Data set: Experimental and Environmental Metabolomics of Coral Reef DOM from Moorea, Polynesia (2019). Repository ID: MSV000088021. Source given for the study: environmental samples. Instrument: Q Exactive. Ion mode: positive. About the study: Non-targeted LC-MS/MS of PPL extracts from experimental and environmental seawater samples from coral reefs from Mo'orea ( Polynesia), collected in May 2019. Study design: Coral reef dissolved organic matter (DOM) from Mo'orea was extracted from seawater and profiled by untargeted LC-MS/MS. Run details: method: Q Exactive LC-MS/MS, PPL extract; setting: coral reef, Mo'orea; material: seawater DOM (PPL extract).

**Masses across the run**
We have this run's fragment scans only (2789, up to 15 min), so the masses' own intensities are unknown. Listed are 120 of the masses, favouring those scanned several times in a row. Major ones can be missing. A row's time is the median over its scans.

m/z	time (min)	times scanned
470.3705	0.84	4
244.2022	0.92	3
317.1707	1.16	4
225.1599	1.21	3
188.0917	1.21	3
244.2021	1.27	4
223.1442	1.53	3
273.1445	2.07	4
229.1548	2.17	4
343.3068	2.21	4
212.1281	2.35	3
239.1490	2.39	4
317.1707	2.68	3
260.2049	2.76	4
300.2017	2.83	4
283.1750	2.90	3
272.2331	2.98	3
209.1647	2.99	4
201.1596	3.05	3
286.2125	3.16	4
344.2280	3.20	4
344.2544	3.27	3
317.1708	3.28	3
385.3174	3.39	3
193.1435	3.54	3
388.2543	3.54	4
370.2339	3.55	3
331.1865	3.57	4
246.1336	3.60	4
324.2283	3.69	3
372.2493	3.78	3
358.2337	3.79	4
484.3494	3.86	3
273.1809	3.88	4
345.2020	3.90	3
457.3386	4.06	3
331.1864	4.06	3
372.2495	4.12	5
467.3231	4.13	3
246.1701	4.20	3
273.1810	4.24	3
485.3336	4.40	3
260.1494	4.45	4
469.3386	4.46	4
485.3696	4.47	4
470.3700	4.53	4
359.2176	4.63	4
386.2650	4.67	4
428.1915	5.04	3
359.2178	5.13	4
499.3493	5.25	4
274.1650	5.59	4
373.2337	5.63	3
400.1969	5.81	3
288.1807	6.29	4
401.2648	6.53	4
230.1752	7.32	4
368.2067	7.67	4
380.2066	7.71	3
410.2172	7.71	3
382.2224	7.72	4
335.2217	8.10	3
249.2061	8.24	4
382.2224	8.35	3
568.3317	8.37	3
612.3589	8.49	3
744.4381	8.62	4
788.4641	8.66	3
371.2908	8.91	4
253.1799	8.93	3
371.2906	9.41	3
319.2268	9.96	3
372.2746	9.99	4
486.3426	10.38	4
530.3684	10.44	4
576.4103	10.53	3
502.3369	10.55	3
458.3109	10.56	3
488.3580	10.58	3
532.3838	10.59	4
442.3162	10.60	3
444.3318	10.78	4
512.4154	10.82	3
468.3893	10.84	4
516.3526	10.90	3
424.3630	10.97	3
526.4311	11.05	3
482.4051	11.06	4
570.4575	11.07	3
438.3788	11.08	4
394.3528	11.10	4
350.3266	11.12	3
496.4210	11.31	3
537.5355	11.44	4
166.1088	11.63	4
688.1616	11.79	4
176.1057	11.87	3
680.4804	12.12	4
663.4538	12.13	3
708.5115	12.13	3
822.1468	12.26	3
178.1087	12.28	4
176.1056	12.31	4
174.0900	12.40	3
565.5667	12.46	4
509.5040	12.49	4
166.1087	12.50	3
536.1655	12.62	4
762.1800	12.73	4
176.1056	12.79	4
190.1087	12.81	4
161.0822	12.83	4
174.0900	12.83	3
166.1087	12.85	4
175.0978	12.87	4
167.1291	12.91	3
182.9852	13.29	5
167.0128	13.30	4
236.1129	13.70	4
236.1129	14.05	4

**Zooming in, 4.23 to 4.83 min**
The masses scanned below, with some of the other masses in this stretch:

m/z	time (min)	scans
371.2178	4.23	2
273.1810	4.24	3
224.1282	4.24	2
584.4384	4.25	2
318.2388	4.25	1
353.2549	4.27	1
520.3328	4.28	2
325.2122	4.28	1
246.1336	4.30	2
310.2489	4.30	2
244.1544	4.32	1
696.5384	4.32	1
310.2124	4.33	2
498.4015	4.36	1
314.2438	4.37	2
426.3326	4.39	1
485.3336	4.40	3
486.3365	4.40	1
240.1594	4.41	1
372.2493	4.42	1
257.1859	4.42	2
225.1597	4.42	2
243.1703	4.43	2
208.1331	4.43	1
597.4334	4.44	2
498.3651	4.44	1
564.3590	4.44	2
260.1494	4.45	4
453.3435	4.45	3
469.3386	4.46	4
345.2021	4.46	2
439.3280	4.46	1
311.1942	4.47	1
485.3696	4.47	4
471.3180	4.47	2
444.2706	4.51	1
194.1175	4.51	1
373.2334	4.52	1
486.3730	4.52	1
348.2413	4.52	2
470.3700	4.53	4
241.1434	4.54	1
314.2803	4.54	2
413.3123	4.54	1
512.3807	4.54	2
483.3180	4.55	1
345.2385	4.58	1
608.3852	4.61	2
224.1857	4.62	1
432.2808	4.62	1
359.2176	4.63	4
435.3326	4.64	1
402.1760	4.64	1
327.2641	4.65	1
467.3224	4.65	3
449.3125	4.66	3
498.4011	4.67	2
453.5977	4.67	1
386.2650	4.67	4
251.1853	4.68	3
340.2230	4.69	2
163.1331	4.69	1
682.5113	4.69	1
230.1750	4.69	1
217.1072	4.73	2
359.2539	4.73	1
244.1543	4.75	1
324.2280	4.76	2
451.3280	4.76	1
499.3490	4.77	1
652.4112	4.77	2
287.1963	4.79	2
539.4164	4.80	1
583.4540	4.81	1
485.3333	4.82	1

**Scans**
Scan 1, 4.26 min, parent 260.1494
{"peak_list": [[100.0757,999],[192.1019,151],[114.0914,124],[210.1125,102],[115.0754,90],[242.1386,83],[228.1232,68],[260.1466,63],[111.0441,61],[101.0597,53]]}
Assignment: C12H22NO5+; most likely C12H21NO5 as [M+H]+. No structure assigned.
Candidates for C12H21NO5 [M+H]+, with the chance of each: O=C(O)CCCCCC(=O)NCCCCC(=O)O (in silico): 0.11 | 6-(5-carboxypentylamino)-6-oxohexanoic acid, O=C(O)CCCCCNC(=O)CCCCC(=O)O: 0.04 | CC(C)C(NC(=O)CCCCCC(=O)O)C(=O)O (in silico): 0.03 | other: 0.82

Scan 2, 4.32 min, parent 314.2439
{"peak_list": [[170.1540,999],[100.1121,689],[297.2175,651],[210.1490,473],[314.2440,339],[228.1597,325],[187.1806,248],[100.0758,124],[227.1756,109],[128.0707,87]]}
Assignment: C16H32N3O3+; most likely C16H31N3O3 as [M+H]+. No structure assigned.

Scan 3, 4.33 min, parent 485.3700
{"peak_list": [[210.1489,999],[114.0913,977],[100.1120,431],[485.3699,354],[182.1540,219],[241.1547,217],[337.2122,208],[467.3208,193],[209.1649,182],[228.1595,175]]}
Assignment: C25H49N4O5+; most likely C25H48N4O5 as [M+H]+. No structure assigned. This scan alone may not settle the call.

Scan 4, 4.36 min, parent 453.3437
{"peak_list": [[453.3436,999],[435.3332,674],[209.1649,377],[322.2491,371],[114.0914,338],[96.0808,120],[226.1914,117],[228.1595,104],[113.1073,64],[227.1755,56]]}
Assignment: Assigned product ions: 435.3332 C24H43N4O3+, 209.1649 C12H21N2O+. Composition C24H45N4O4+; not identified further. Class: Lactams.

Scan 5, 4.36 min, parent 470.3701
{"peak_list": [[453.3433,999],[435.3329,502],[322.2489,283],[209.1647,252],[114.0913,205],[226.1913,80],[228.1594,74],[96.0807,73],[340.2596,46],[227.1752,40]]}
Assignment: Mass differences fit NH3 to 453.3433, H2O + NH3 to 435.3329. Tentatively O=C1CCCCCNC(=O)CCCCCNC(=O)CCCCCNC(=O)CCCCCN1 (C24H44N4O4, [M+NH4]+). Class: Lactams.
Candidates for C24H44N4O4 [M+NH4]+, with the chance of each: O=C1CCCCCNC(=O)CCCCCNC(=O)CCCCCNC(=O)CCCCCN1: 0.63 | other: 0.37

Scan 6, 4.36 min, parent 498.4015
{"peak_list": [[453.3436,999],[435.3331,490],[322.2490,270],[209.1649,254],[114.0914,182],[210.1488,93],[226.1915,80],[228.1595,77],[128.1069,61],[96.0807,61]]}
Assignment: Mass differences fit C2H7N to 453.3436. Ion formula probably C25H56NO8+. The call may need more than this one scan.
Candidates for C25H52O8 [M+NH4]+, with the chance of each: CCCCCCCCCCCOCCOCCOCCOCCOCCOCCOCCO: 0.35 | other: 0.65

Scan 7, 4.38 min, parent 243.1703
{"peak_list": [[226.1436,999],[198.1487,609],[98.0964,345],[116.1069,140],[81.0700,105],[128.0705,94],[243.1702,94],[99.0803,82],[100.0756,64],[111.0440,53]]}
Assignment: Composition C12H23N2O3+; not identified further.

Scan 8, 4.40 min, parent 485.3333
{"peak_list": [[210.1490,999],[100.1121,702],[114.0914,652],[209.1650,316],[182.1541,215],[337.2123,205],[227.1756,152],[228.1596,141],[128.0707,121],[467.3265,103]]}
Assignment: C24H45N4O6+; most likely C24H44N4O6 as [M+H]+. No structure assigned.

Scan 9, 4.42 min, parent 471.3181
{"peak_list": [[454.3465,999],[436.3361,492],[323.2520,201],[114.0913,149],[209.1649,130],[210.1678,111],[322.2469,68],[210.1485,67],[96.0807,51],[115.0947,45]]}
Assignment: Composition C23H43N4O6+; not identified further. This scan alone may not settle the call. Some main peaks are unassigned, so the spectrum may be mixed.

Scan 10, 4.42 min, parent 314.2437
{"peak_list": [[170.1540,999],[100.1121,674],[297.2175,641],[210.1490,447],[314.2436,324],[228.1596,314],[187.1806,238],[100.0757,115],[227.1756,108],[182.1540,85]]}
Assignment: Assigned product ions: 297.2175 C16H29N2O3+, 170.1540 C10H20NO+, 100.1121 C6H14N+. C16H32N3O3+; most likely C16H31N3O3 as [M+H]+. No structure assigned. Class: Fatty Acyls.

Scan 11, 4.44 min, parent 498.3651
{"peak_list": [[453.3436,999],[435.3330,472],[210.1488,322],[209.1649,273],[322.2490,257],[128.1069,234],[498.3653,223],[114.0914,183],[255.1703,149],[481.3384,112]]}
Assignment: Assigned ions: 453.3436 C24H45N4O4+, 435.3330 C24H43N4O3+. C25H48N5O5+; most likely C25H47N5O5 as [M+H]+. No structure assigned.

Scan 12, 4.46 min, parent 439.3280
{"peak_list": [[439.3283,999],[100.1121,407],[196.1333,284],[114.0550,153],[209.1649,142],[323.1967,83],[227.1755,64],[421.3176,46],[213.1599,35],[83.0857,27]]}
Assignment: C23H43N4O4+; most likely C23H42N4O4 as [M+H]+. No structure assigned.
Candidates for C23H42N4O4 [M+H]+, with the chance of each: O=C1CCCCC(=O)NCCCCCCNC(=O)CCCC(=O)NCCCCCCN1 (in silico): 0.17 | other: 0.83

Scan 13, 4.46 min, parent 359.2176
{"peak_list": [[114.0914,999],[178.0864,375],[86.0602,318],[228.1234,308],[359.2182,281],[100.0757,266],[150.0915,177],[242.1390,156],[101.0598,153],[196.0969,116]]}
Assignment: Fragment formulas: 178.0864 C10H12NO2+, 114.0914 C6H12NO+, 86.0602 C4H8NO+. C17H31N2O6+; most likely C17H30N2O6 as [M+H]+. No structure assigned.

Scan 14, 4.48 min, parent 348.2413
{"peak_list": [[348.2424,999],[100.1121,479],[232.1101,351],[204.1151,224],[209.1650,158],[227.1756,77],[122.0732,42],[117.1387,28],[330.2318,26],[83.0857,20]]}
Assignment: Ion formula probably C17H35ClN3O2+.
Candidates for C17H34ClN3O2 [M+H]+, with the chance of each: NCCCCCCNC(=O)CCCCC(=O)NCCCCCCl (in silico): 0.17 | other: 0.83

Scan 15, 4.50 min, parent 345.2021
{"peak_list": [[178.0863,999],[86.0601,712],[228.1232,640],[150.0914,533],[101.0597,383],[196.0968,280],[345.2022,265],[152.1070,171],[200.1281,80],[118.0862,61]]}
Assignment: C16H29N2O6+; most likely C16H28N2O6 as [M+H]+. No structure assigned. Class: Carboxylic acids and derivatives.
Candidates for C16H28N2O6 [M+H]+, with the chance of each: O=C(O)CCCNC(=O)CCCCCCC(=O)NCCCC(=O)O: 0.24 | COC(=O)CCCNC(=O)CCCCC(=O)NCCCC(=O)OC (in silico): 0.05 | CC(C)C(NC(=O)CCCCC(=O)NC(C(=O)O)C(C)C)C(=O)O: 0.03 | other: 0.68

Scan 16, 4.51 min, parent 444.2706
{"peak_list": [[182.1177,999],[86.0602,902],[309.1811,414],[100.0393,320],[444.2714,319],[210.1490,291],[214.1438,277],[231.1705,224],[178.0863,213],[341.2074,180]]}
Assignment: C21H38N3O7+; most likely C21H37N3O7 as [M+H]+. No structure assigned.

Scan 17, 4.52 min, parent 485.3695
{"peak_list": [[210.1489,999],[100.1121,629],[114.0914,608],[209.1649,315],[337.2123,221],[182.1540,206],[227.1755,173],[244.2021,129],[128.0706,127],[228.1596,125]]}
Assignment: Fragments with one fitting formula: 128.0706 C6H10NO2+, 114.0914 C6H12NO+, 100.1121 C6H14N+. Candidate ion formulas, none certain: C25H49N4O5+, score 0.47.

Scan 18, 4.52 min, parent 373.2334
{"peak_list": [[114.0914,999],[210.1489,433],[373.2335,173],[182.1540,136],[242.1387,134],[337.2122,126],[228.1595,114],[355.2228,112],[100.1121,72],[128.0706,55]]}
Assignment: C18H33N2O6+; most likely C18H32N2O6 as [M+H]+. No structure assigned. Class: Carboxylic acids and derivatives.
Candidates for C18H32N2O6 [M+H]+, with the chance of each: O=C(O)CCCCCNC(=O)CCCCC(=O)NCCCCCC(=O)O: 0.18 | O=C(O)CCCCCNC(=O)CCCCCNC(=O)CCCCC(=O)O (in silico): 0.15 | other: 0.67

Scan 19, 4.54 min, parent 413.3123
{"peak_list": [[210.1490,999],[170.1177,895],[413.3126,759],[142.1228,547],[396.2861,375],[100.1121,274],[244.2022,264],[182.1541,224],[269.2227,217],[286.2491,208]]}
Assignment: C21H41N4O4+; most likely C21H40N4O4 as [M+H]+. No structure assigned.

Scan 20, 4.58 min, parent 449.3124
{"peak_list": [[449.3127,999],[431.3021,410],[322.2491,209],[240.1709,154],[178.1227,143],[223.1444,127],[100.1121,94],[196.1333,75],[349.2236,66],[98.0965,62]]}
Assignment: Assigned product ions: 431.3021 C24H39N4O3+, 322.2491 C18H32N3O2+, 240.1709 C12H22N3O2+. Composition C24H41N4O4+; not identified further.

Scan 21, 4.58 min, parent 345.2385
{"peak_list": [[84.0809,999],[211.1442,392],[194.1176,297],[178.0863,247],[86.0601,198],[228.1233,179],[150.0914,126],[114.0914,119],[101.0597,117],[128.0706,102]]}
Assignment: Fragments with one fitting formula: 128.0706 C6H10NO2+, 114.0914 C6H12NO+, 101.0597 C5H9O2+, 86.0601 C4H8NO+, 84.0809 C5H10N+. Candidate ion formulas, none certain: C17H33N2O5+, score 0.88. The first would be C17H32N2O5 as [M+H]+.

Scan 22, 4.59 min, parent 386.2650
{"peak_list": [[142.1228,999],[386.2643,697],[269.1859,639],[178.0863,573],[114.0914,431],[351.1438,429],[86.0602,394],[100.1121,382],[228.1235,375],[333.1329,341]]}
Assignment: C19H36N3O5+; most likely C19H35N3O5 as [M+H]+. No structure assigned.

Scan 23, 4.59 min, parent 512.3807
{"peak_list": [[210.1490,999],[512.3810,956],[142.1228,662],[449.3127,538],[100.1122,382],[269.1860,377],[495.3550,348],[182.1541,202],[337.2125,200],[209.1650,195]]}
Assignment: C26H50N5O5+; most likely C26H49N5O5 as [M+H]+. No structure assigned.

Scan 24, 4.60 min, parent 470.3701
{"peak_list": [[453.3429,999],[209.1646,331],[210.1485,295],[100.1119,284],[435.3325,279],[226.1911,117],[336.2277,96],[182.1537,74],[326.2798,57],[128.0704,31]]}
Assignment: Mass differences fit NH3 to 453.3429, H2O + NH3 to 435.3325. Tentatively O=C1CCCCC(=O)NCCCCCCNC(=O)CCCCC(=O)NCCCCCCN1 (C24H44N4O4, [M+NH4]+). Class: Lactams.
Candidates for C24H44N4O4 [M+NH4]+, with the chance of each: O=C1CCCCC(=O)NCCCCCCNC(=O)CCCCC(=O)NCCCCCCN1: 0.68 | other: 0.32

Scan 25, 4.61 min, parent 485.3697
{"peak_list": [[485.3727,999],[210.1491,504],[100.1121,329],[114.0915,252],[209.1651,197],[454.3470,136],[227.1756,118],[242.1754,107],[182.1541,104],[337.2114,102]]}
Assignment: C25H49N4O5+; most likely C25H48N4O5 as [M+H]+. No structure assigned. This scan alone may not settle the call.

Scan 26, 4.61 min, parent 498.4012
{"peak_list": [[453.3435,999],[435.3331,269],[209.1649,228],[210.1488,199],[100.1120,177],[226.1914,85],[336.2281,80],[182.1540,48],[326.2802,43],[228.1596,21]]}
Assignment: Mass differences fit C2H7N to 453.3435. Fragments with one fitting formula: 100.1120 C6H14N+.

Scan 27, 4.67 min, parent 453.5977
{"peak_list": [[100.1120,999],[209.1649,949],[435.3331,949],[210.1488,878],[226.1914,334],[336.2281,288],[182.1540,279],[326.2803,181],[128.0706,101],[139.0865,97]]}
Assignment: Fragments with one fitting formula: 139.0865 C7H11N2O+, 128.0706 C6H10NO2+, 100.1120 C6H14N+.

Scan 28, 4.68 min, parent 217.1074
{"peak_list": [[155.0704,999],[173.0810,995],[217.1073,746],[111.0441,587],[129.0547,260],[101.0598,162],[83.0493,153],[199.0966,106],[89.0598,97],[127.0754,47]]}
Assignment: Mass differences fit H2O to 199.0966. Assigned ions: 173.0810 C8H13O4+, 155.0704 C8H11O3+. Tentatively Lactone G (AA-DEG), O=C1CCCCC(=O)OCCOCCO1 or a related isomer (C10H16O5, [M+H]+).
Candidates for C10H16O5 [M+H]+, with the chance of each: Lactone G (AA-DEG), O=C1CCCCC(=O)OCCOCCO1: 0.45 | other: 0.55

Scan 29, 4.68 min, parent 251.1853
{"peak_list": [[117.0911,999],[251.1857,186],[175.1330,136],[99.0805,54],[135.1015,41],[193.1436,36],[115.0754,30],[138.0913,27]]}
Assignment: C12H27O5+; most likely C12H26O5 as [M+H]+. No structure assigned.
Candidates for C12H26O5 [M+H]+, with the chance of each: CC(O)COCC(C)OC(C)COCC(C)O: 0.29 | Tetrapropylene glycol, CC(O)COC(C)COC(C)COC(C)CO: 0.18 | CC(O)COC(C)COCC(C)OCC(C)O: 0.17 | 1-[2-[2-(2-hydroxypropoxy)propoxy]propoxy]propan-2-ol, CC(O)COCC(C)OCC(C)OCC(C)O: 0.09 | 3-[3-[3-(3-hydroxypropoxy)propoxy]propoxy]propan-1-ol, OCCCOCCCOCCCOCCCO: 0.09 | other: 0.18

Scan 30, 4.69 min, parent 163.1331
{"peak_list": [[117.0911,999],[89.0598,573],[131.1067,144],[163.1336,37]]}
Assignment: C8H19O3+; most likely C8H18O3 as [M+H]+. No structure assigned.
Candidates for C8H18O3 [M+H]+, with the chance of each: Diethylene glycol diethyl ether, CCOCCOCCOCC: 0.31 | 2,2-diethoxy-1-methoxypropane, CCOC(C)(COC)OCC: 0.12 | 1,1,2-triethoxyethane, CCOCC(OCC)OCC: 0.05 | 1,1-diethoxy-3-methoxypropane, CCOC(CCOC)OCC: 0.03 | 1,1-diethoxy-2-methoxypropane, CCOC(OCC)C(C)OC: 0.03 | other: 0.46

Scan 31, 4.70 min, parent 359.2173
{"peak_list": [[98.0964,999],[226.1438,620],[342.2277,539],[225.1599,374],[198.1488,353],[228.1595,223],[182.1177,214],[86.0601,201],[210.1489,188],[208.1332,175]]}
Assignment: C17H31N2O6+; most likely C17H30N2O6 as [M+H]+. No structure assigned.

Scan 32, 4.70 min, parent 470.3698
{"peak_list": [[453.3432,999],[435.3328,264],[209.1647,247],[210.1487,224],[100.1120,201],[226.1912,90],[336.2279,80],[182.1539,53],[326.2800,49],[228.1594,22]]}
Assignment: Mass differences fit NH3 to 453.3432, H2O + NH3 to 435.3328. Tentatively O=C1CCCCC(=O)NCCCCCCNC(=O)CCCCC(=O)NCCCCCCN1 (C24H44N4O4, [M+NH4]+). Class: Lactams.
Candidates for C24H44N4O4 [M+NH4]+, with the chance of each: O=C1CCCCC(=O)NCCCCCCNC(=O)CCCCC(=O)NCCCCCCN1: 0.68 | other: 0.32

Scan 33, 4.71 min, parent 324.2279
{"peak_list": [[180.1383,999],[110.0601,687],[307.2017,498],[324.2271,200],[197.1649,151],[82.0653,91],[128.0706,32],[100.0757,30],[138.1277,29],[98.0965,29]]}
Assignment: Assigned product ions: 307.2017 C17H27N2O3+, 180.1383 C11H18NO+, 110.0601 C6H8NO+. Composition C17H30N3O3+; not identified further.

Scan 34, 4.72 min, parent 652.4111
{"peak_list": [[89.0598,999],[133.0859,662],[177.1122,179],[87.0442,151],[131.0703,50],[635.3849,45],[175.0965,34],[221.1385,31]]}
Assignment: Formula C28H58O15, ion [M+NH4]+. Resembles HO-PEG14-OH (OCCOCCOCCOCCOCCOCCOCCOCCOCCOCCOCCOCCOCCOCCO) but not peak for peak; possibly an isomer.

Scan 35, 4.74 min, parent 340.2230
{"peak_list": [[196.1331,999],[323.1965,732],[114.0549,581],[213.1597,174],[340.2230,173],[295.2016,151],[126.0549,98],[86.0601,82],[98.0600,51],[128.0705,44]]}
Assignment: Assigned ions: 323.1965 C17H27N2O4+, 213.1597 C11H21N2O2+, 196.1331 C11H18NO2+, 114.0549 C5H8NO2+. Ion formula probably C17H30N3O4+.

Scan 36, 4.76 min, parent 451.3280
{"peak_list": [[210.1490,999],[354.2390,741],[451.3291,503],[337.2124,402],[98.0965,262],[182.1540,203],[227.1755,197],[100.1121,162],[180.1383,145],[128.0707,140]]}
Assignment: C24H43N4O4+; most likely C24H42N4O4 as [M+H]+. No structure assigned. Class: Lactams.
Candidates for C24H42N4O4 [M+H]+, with the chance of each: O=C1CCCCC(=O)NCCCCCCNC(=O)CCCCC(=O)NCCCCC=CN1 (in silico): 0.15 | other: 0.85

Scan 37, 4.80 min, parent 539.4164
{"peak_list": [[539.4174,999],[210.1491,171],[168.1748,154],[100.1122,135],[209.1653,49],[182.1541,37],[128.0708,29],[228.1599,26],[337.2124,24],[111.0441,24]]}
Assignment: Composition C29H55N4O5+; not identified further.

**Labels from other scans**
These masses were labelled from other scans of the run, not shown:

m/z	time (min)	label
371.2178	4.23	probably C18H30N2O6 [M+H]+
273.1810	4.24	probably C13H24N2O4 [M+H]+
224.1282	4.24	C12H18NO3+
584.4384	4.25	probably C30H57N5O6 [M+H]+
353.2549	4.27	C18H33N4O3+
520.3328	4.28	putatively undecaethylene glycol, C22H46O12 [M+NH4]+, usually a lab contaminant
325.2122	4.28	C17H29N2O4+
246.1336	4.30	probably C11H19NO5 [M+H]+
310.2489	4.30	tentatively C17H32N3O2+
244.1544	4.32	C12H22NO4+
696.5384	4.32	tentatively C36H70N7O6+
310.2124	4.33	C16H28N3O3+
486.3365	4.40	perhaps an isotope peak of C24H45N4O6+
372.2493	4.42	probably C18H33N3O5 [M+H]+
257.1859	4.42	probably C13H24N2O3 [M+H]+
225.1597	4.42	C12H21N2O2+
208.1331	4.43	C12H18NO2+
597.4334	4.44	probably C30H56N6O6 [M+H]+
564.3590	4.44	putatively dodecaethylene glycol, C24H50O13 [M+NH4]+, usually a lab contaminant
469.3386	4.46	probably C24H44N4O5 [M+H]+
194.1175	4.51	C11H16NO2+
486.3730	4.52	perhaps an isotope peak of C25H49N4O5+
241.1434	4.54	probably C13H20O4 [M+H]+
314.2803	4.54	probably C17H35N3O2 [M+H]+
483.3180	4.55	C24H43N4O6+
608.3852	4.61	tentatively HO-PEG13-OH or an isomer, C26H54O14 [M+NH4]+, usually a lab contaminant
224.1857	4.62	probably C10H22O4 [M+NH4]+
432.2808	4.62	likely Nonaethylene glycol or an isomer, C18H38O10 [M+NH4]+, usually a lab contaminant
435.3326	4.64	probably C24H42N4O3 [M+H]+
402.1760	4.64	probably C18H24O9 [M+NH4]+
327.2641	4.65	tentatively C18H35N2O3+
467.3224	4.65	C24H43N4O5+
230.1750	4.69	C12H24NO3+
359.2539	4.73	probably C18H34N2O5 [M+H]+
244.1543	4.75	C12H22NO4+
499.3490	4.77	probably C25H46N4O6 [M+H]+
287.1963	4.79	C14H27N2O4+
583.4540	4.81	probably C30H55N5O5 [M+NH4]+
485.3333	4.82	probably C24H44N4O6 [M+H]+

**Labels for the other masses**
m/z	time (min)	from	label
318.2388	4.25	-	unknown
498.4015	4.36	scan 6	tentatively C25H56NO8+
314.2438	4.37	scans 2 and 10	probably C16H31N3O3 [M+H]+
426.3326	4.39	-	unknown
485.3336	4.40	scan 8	probably C24H44N4O6 [M+H]+
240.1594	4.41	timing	probably [M+H-NH3]+ of the molecule that gives 257.1859 (C13H24N2O3)
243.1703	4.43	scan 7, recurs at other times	C12H23N2O3+ (perhaps background, or a peak's tail)
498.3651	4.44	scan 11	probably C25H47N5O5 [M+H]+
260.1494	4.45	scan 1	probably C12H21NO5 [M+H]+
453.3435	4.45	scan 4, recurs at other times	C24H45N4O4+ (perhaps background, or a peak's tail)
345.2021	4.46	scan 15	probably C16H28N2O6 [M+H]+
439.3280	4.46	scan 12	probably C23H42N4O4 [M+H]+
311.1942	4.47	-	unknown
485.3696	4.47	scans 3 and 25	probably C25H48N4O5 [M+H]+
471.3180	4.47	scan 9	probably C23H43N4O6+ (the spectrum may be mixed)
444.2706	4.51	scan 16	probably C21H37N3O7 [M+H]+
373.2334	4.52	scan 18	probably C18H32N2O6 [M+H]+
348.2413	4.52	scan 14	tentatively C17H35ClN3O2+
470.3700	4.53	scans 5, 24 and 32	tentatively O=C1CCCCCNC(=O)CCCCCNC(=O)CCCCCNC(=O)CCCCCN1, C24H44N4O4 [M+NH4]+, usually a lab contaminant
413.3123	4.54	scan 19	probably C21H40N4O4 [M+H]+
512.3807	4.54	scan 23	probably C26H49N5O5 [M+H]+
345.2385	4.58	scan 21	unknown
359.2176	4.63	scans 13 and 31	probably C17H30N2O6 [M+H]+
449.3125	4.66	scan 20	C24H41N4O4+
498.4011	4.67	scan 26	unknown
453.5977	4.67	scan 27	unknown
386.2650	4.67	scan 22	probably C19H35N3O5 [M+H]+
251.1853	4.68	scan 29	probably C12H26O5 [M+H]+
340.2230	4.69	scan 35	tentatively C17H30N3O4+
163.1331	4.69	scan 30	probably C8H18O3 [M+H]+
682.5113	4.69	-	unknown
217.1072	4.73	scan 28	tentatively Lactone G (AA-DEG) or an isomer, C10H16O5 [M+H]+, usually a lab contaminant
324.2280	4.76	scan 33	C17H30N3O3+
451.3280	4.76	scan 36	probably C24H42N4O4 [M+H]+
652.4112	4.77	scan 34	tentatively HO-PEG14-OH or an isomer, C28H58O15 [M+NH4]+, usually a lab contaminant
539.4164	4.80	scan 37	C29H55N4O5+

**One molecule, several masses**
- At 4.42 min, 2 masses probably come from one molecule, C13H24N2O3: 257.1859 [M+H]+ and 240.1594 [M+H-NH3]+.